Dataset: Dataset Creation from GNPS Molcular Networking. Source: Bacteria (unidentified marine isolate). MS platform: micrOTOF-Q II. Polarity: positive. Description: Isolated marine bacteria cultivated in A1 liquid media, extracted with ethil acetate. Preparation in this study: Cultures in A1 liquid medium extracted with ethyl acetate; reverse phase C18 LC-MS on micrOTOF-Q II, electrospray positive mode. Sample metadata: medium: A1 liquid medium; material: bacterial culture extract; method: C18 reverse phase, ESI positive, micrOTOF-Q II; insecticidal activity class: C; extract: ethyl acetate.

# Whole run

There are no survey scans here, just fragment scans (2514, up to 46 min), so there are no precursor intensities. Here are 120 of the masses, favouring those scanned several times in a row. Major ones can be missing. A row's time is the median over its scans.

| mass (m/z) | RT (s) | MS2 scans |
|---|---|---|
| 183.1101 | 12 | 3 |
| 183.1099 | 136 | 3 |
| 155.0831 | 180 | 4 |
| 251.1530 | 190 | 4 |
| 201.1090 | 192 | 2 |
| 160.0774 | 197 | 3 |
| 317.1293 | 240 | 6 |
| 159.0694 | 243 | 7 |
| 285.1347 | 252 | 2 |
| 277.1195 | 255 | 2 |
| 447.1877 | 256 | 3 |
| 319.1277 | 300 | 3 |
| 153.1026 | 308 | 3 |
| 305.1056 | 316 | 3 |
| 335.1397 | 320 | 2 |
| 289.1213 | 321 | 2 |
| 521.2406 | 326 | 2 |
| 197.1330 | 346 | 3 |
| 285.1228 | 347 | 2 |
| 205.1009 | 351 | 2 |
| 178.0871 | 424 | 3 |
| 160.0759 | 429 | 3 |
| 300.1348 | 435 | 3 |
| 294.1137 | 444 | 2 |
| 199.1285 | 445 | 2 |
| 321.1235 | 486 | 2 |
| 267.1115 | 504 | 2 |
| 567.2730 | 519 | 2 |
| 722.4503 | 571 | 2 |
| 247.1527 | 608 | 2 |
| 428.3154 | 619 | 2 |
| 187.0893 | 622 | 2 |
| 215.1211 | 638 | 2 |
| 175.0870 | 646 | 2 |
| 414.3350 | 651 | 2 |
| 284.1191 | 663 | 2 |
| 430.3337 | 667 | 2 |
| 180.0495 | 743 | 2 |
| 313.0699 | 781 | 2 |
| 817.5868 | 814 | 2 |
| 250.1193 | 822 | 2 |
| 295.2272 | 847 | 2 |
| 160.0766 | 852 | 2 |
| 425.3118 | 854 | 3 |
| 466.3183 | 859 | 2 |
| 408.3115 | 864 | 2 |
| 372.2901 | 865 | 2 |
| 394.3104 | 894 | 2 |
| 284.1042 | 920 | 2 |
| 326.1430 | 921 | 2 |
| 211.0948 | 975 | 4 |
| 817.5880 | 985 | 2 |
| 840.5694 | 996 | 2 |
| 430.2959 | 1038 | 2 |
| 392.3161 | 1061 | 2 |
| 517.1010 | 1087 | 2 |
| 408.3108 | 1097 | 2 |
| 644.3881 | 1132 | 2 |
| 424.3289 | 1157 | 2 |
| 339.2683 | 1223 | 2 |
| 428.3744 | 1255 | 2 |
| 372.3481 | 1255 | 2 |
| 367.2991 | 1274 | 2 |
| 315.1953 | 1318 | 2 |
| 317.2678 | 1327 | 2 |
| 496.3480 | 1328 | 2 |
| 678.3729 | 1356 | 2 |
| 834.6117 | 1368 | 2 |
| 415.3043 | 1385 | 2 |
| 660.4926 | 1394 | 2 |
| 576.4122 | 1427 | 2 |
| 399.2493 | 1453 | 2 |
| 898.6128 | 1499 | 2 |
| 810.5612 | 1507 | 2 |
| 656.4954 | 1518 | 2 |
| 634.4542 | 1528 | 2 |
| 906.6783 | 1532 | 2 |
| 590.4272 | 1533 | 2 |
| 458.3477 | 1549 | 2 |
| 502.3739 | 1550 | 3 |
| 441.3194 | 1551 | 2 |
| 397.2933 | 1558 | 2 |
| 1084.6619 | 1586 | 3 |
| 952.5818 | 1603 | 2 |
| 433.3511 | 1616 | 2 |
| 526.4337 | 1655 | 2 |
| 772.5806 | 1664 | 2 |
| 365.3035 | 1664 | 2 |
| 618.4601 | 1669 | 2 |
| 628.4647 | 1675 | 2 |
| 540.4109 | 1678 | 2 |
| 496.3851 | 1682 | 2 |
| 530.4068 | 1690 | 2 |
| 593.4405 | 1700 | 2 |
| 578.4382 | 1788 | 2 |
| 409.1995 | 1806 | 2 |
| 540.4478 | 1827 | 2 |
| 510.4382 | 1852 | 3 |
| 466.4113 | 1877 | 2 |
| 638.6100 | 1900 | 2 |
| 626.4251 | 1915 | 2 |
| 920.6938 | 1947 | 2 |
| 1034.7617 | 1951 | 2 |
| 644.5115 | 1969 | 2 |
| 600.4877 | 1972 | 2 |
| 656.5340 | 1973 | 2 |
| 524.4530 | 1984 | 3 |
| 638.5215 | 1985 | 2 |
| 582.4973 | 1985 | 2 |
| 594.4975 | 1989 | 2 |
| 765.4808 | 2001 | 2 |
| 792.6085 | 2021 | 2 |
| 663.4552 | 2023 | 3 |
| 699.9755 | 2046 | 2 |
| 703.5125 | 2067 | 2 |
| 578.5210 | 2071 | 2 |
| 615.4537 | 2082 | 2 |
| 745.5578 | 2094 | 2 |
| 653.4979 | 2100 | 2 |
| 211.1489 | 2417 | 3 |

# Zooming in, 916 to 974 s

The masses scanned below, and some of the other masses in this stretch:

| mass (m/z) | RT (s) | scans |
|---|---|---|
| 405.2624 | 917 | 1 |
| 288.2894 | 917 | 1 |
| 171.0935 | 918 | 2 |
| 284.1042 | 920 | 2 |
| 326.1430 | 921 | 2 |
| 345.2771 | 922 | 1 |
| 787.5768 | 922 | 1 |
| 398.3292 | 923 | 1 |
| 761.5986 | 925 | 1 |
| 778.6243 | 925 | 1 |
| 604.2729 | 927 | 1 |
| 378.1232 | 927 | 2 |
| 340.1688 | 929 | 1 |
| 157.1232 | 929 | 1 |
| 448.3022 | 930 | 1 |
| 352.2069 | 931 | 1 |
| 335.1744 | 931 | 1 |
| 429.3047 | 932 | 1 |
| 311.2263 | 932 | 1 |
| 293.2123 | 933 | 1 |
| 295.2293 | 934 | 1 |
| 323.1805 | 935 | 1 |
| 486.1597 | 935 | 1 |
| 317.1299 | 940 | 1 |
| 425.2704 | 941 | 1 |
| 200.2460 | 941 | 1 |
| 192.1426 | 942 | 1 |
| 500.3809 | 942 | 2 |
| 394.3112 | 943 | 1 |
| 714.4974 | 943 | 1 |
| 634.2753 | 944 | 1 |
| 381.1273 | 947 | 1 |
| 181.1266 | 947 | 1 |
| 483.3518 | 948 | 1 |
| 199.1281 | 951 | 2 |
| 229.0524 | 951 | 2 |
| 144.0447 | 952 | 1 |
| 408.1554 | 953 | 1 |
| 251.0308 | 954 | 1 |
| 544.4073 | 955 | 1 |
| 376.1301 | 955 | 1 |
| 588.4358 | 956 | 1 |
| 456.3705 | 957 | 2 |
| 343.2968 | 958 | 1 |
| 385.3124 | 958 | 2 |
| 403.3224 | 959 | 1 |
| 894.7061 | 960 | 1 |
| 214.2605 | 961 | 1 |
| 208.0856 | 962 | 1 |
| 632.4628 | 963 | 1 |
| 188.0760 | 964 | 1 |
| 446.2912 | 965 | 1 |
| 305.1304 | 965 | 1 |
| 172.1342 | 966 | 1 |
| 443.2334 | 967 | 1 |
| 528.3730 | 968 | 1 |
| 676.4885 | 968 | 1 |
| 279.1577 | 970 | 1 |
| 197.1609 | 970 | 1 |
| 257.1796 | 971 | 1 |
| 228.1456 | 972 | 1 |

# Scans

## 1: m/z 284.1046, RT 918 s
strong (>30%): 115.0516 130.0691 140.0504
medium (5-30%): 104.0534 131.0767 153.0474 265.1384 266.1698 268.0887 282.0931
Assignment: Formula: undetermined. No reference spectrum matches.

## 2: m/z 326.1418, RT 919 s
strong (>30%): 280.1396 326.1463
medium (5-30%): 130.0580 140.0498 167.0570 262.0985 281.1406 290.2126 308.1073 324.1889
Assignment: Formula: undetermined. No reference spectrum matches.

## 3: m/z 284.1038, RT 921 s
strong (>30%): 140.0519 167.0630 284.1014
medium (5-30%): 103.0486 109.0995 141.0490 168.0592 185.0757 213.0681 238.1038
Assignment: Best ion formula, uncertain: C15H14N3O3+. Much of the strong signal is not assigned to this ion.

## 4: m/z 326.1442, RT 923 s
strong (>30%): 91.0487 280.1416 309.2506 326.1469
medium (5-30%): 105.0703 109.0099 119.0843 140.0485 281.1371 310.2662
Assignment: Fragments with one fitting formula: 105.0703 C8H9+. Formula: undetermined. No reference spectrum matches.

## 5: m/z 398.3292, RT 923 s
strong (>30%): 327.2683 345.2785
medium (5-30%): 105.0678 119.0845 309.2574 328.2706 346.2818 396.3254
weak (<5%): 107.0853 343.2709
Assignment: Best ion formula, uncertain: C23H44NO4+.
Peaks:
- 107.0853 C8H11+
- 119.0845 C9H11+
- 309.2574 C23H33+
- 327.2683 C23H35O+
- 345.2785 C23H37O2+

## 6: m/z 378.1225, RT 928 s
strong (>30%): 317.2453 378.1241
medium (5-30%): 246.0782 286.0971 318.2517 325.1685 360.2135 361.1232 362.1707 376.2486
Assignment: Losses from the precursor: C5H8O4 to 246.0782. Formula: undetermined. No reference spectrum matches.

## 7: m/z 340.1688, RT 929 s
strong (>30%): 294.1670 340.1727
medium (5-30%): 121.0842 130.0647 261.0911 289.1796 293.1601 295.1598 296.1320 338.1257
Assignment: Fragments with one fitting formula: 130.0647 C9H8N+, 121.0842 C5H13O3+. Formula: undetermined. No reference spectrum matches.

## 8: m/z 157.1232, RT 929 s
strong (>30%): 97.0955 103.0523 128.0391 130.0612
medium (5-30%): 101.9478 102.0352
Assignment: Ion C9H17O2+, likely [M+H]+ of C9H16O2; structure open. Much of the strong signal is not assigned to this ion.

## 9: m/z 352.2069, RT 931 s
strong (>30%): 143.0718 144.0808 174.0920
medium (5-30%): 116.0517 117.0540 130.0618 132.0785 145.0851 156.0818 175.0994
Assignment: Fragments with one fitting formula: 144.0808 C10H10N+, 117.0540 C5H9O3+. Formula: undetermined. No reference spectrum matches.

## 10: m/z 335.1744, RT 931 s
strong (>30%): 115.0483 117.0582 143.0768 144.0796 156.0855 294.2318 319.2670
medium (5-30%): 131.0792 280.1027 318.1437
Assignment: Losses from the precursor: NH3 to 318.1437. Fragments with one fitting formula: 115.0483 C4H7N2O2+. Formula: undetermined. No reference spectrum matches.

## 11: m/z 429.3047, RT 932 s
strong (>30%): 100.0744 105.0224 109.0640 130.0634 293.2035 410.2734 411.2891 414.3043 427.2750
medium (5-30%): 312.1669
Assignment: Losses from the precursor: H2O to 411.2891. Formula: undetermined. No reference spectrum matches.

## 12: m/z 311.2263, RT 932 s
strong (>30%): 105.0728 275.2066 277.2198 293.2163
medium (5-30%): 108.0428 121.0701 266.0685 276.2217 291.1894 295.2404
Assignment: Formula: undetermined. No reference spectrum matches.

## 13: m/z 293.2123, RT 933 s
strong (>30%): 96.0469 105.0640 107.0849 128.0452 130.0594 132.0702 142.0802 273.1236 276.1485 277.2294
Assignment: Fragments with one fitting formula: 107.0849 C8H11+. Formula: undetermined. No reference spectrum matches.

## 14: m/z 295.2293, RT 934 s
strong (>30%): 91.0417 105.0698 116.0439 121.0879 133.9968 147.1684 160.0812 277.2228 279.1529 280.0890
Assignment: Formula: undetermined. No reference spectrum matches.

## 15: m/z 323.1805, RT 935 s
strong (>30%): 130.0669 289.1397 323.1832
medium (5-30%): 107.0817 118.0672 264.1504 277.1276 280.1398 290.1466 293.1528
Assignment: Formula: undetermined. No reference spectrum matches.

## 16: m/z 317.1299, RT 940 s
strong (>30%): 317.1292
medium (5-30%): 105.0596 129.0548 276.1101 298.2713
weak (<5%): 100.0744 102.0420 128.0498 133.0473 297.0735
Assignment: Fragments with one fitting formula: 128.0498 C9H6N+. Formula: undetermined. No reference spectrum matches.

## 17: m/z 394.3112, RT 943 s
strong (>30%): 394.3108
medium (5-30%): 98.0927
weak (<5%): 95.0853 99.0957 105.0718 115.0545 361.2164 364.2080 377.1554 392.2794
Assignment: Best ion formula, uncertain: C27H40NO+. A better scan would help confirm this.

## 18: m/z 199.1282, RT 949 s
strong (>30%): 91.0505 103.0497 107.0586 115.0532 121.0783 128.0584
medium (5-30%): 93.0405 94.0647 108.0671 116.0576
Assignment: Formula: undetermined. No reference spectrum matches.

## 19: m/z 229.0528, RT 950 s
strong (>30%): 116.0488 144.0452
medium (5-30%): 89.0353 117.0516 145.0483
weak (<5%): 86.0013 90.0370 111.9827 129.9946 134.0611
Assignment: Fragments with one fitting formula: 116.0488 C8H6N+. Candidate ion formulas, none certain: C9H10N4NaS+, score 0.08. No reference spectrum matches.

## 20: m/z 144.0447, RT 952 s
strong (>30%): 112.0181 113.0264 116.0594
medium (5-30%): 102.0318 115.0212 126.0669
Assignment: Losses from the precursor: CH4O to 112.0181, C2H2O to 102.0318. Formula: undetermined. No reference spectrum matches.

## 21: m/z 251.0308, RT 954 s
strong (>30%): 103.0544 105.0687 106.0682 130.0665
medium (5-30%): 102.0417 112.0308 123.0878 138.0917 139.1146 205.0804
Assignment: Formula: undetermined. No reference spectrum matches.

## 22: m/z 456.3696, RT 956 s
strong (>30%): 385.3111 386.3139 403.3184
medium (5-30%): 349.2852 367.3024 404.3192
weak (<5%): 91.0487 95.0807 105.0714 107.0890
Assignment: Ion C26H50NO5+, likely [M+NH4]+ of C26H46O5; structure open.
Chance of each structure for C26H46O5 [M+NH4]+:
- CC(O)C(O)CCC(C)C1CCC2C3C(O)CC4CC(O)CCC4(C)C3CC(O)C12C, p=25%
- CC(CCC(O)CCO)C1CCC2C3C(O)CC4CC(O)CCC4(C)C3CC(O)C12C, p=22%
- CC(CC(O)CCCO)C1CCC2C3C(O)CC4CC(O)CCC4(C)C3CC(O)C12C, p=3%
- not listed, p=50%
Peaks:
- 385.3111 C26H41O2+
- 403.3184 C26H43O3+

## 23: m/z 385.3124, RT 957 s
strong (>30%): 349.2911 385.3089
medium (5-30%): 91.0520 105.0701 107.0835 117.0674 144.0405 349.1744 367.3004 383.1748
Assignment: Best ion formula, uncertain: C26H41O2+. This ion alone may not settle the call.

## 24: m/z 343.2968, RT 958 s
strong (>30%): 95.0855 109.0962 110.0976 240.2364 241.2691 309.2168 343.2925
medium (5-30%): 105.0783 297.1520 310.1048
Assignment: Best ion formula, uncertain: C19H39N2O3+. Much of the strong signal is not assigned to this ion.

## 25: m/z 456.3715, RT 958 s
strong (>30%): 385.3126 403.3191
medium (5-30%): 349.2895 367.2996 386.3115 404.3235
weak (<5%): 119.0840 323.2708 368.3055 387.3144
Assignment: The ion is C26H50NO5+. A better scan would help confirm this.

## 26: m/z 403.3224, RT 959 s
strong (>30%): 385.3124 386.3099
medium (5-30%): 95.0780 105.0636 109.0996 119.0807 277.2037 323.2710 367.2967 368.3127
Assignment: Elutes with scan 22, and the two masses fit one molecule, C26H46O5, as [M+NH4]+ there and [M+H-2H2O]+ here. That would make the ion C26H43O3+.

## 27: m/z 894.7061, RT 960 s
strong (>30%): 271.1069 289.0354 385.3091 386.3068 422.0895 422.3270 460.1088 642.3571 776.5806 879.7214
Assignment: Elutes with scan 22, and the two masses fit one molecule, C26H46O5, as [M+NH4]+ there and [2M+NH4]+ here. The ion is then C52H96NO10+.

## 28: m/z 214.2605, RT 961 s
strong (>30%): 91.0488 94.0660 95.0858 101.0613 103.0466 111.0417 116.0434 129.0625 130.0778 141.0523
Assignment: Formula: undetermined. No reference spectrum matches.

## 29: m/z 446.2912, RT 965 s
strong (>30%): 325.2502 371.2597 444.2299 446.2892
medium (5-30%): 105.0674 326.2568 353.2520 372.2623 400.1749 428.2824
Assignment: Best ion formula, uncertain: C26H40NO5+.

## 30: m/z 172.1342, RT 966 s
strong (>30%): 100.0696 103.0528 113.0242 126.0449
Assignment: The ion is C9H18NO2+. Much of the strong signal is not assigned to this ion.

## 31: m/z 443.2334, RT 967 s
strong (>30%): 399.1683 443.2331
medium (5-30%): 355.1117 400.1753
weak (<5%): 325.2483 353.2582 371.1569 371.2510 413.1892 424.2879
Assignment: The ion is C28H31N2O3+. Class: Benzopyrans.
Peaks:
- 399.1683 C25H23N2O3+
- 443.2331 precursor

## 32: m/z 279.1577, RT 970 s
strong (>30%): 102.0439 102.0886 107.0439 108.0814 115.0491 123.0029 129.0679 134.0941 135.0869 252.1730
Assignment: Fragments with one fitting formula: 115.0491 C4H7N2O2+, 108.0814 C7H10N+. Formula: undetermined. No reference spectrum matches.

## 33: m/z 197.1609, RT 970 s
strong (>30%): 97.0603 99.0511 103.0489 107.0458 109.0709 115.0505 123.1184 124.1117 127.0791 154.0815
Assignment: Formula: undetermined. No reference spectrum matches.

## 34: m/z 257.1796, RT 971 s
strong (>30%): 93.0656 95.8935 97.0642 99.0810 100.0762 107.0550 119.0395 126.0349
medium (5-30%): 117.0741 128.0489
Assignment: Formula: undetermined. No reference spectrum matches.

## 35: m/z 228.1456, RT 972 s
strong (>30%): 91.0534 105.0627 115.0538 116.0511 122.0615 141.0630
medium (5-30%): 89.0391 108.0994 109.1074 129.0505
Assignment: Formula: undetermined. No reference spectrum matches.

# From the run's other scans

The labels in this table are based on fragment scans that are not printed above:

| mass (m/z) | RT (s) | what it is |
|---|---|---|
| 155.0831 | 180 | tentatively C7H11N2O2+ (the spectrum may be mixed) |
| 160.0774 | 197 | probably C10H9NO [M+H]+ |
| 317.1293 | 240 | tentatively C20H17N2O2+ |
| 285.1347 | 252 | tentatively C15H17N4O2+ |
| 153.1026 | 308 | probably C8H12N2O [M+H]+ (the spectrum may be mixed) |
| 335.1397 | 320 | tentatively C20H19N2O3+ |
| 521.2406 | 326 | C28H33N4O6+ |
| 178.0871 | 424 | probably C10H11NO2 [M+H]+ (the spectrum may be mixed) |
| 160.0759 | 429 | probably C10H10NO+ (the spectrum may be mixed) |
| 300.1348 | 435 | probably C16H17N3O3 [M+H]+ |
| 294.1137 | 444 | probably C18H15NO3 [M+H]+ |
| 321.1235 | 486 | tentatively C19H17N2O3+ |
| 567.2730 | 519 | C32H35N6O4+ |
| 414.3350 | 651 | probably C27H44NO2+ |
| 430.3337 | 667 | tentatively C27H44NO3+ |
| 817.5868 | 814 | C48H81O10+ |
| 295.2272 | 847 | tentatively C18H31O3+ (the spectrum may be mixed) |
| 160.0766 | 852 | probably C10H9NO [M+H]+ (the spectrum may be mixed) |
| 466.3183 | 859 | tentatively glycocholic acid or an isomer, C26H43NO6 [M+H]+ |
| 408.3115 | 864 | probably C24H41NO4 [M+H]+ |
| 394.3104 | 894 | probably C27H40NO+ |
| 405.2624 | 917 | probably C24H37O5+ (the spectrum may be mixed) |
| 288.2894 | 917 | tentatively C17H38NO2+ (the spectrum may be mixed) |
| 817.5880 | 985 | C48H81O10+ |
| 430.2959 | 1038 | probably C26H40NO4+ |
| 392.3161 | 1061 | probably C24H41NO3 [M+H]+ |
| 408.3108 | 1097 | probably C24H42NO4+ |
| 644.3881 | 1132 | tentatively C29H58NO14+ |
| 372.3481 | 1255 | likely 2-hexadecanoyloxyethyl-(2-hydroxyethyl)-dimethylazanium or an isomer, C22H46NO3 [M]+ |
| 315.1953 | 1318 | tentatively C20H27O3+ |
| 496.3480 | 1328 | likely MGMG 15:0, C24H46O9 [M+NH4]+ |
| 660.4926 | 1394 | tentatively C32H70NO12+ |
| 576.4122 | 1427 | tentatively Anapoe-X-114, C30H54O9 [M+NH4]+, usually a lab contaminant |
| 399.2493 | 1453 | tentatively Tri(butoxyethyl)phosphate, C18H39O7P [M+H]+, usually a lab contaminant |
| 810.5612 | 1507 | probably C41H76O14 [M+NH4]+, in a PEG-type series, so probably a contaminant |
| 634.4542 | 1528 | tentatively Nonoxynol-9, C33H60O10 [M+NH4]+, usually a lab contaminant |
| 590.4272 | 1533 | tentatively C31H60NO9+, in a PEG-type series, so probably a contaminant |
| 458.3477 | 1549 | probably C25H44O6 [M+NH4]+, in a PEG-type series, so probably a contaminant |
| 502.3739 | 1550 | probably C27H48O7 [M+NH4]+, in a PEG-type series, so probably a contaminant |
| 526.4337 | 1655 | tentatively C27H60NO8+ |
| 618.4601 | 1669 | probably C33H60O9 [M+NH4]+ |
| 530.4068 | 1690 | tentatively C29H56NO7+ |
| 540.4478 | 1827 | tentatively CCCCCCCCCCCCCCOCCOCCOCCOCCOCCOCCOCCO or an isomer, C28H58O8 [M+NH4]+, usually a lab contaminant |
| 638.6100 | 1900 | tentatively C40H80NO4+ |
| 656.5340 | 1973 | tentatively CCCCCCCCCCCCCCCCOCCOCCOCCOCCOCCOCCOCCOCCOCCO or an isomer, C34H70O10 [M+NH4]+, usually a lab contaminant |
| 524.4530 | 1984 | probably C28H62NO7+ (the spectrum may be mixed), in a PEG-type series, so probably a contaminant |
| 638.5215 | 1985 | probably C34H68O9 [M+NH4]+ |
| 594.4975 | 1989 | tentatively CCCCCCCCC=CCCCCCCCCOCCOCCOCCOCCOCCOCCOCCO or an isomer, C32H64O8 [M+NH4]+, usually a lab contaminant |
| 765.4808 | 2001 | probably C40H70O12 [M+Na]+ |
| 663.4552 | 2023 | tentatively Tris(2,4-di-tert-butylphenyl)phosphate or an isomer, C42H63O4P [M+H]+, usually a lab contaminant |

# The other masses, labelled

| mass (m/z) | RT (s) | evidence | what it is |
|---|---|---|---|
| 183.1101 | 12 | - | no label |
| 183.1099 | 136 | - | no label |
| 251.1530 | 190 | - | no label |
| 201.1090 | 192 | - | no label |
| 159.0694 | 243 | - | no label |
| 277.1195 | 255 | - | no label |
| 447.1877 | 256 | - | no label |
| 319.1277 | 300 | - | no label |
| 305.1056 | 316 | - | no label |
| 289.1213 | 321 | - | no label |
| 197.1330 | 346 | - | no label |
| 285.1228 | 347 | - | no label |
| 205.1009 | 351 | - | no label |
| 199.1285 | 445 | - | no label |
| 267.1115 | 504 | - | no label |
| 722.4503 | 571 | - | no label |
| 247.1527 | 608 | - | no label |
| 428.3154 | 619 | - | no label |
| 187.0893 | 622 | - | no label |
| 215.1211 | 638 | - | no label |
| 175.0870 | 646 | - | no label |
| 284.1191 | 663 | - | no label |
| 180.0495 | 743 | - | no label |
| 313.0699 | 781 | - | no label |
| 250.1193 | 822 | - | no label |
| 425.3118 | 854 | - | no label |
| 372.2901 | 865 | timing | probably [M+H-2H2O]+ of the molecule that gives 408.3115 (C24H41NO4) |
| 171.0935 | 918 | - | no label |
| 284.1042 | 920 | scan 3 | tentatively C15H14N3O3+ (the spectrum may be mixed) |
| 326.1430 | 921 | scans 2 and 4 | no label |
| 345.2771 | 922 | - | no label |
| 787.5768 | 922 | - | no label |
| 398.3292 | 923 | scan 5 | tentatively C23H44NO4+ |
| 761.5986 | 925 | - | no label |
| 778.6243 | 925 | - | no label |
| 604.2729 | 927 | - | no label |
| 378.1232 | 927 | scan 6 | no label |
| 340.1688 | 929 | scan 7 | no label |
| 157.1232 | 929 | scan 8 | probably C9H16O2 [M+H]+ (the spectrum may be mixed) |
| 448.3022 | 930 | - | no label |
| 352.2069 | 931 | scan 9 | no label |
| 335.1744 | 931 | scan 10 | no label |
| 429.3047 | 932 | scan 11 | no label |
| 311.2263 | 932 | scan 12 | no label |
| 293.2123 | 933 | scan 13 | no label |
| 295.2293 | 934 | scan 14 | no label |
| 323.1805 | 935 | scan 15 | no label |
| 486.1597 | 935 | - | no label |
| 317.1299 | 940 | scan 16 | no label |
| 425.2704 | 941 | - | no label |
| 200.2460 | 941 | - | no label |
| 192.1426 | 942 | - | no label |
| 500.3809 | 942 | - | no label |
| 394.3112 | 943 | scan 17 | tentatively C27H40NO+ |
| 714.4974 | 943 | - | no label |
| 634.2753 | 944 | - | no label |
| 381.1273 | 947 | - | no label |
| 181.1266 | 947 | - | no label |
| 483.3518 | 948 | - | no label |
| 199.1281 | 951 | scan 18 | no label |
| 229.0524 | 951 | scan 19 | no label |
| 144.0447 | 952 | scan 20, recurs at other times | no label (perhaps background, or a peak's tail) |
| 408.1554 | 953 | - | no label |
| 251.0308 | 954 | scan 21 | no label |
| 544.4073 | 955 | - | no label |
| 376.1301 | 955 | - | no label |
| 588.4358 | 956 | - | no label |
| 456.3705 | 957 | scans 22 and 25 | probably C26H46O5 [M+NH4]+ |
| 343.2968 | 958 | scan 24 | tentatively C19H39N2O3+ (the spectrum may be mixed) |
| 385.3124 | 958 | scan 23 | tentatively C26H41O2+ |
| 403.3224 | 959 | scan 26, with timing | probably [M+H-2H2O]+ of the molecule that gives 456.3705 (C26H46O5) |
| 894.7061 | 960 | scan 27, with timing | probably [2M+NH4]+ of the molecule that gives 456.3705 (C26H46O5) |
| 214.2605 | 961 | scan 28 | no label |
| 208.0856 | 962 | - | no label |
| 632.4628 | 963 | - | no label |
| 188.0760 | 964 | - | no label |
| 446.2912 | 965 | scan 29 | tentatively C26H40NO5+ |
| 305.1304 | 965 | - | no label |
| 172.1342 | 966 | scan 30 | probably C9H18NO2+ (the spectrum may be mixed) |
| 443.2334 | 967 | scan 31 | C28H31N2O3+ |
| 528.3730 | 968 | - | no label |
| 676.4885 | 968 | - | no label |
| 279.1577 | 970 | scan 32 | no label |
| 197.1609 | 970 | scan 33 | no label |
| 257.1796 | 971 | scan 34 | no label |
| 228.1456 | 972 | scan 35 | no label |
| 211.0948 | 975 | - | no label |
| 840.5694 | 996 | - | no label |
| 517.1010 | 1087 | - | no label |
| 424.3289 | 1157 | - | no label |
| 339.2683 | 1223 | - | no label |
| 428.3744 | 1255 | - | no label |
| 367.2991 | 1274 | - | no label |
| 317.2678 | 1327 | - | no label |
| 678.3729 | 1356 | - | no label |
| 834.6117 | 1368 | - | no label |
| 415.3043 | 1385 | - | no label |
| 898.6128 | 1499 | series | likely an ethoxylated polymer, in a series 44.026 Da apart in neutral mass |
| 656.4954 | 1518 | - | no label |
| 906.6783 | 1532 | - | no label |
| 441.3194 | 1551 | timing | probably [M+H]+ of the molecule that gives 458.3477 (C25H44O6), in a PEG-type series, so probably a contaminant |
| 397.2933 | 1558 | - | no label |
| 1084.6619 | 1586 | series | likely an ethoxylated polymer, in a series 44.026 Da apart in neutral mass |
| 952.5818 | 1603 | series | likely an ethoxylated polymer, in a series 44.026 Da apart in neutral mass |
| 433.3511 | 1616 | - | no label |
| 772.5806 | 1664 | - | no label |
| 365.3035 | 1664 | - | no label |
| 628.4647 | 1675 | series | likely an ethoxylated polymer, in a series 44.026 Da apart in neutral mass |
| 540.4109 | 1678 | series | likely an ethoxylated polymer, in a series 44.026 Da apart in neutral mass |
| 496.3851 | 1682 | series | likely an ethoxylated polymer, in a series 44.026 Da apart in neutral mass |
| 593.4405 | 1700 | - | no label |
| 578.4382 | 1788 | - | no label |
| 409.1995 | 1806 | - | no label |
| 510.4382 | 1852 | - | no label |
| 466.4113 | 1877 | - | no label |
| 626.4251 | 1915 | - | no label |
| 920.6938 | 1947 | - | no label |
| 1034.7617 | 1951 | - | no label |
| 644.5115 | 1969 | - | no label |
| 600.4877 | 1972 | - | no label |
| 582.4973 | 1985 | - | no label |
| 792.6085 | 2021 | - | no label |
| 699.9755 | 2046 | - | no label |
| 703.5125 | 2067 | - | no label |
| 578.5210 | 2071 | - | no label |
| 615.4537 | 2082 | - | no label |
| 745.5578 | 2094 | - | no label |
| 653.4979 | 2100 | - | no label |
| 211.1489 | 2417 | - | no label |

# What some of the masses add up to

- At 864 s, 2 masses probably come from one molecule, C24H41NO4: 408.3115 [M+H]+ and 372.2901 [M+H-2H2O]+.
- At 957 s, 3 masses probably come from one molecule, C26H46O5: 456.3705 [M+NH4]+, 403.3224 [M+H-2H2O]+ and 894.7061 [2M+NH4]+.
- At 1549 s, 2 masses probably come from one molecule, C25H44O6, in a PEG-type series, so probably a contaminant: 458.3477 [M+NH4]+ and 441.3194 [M+H]+.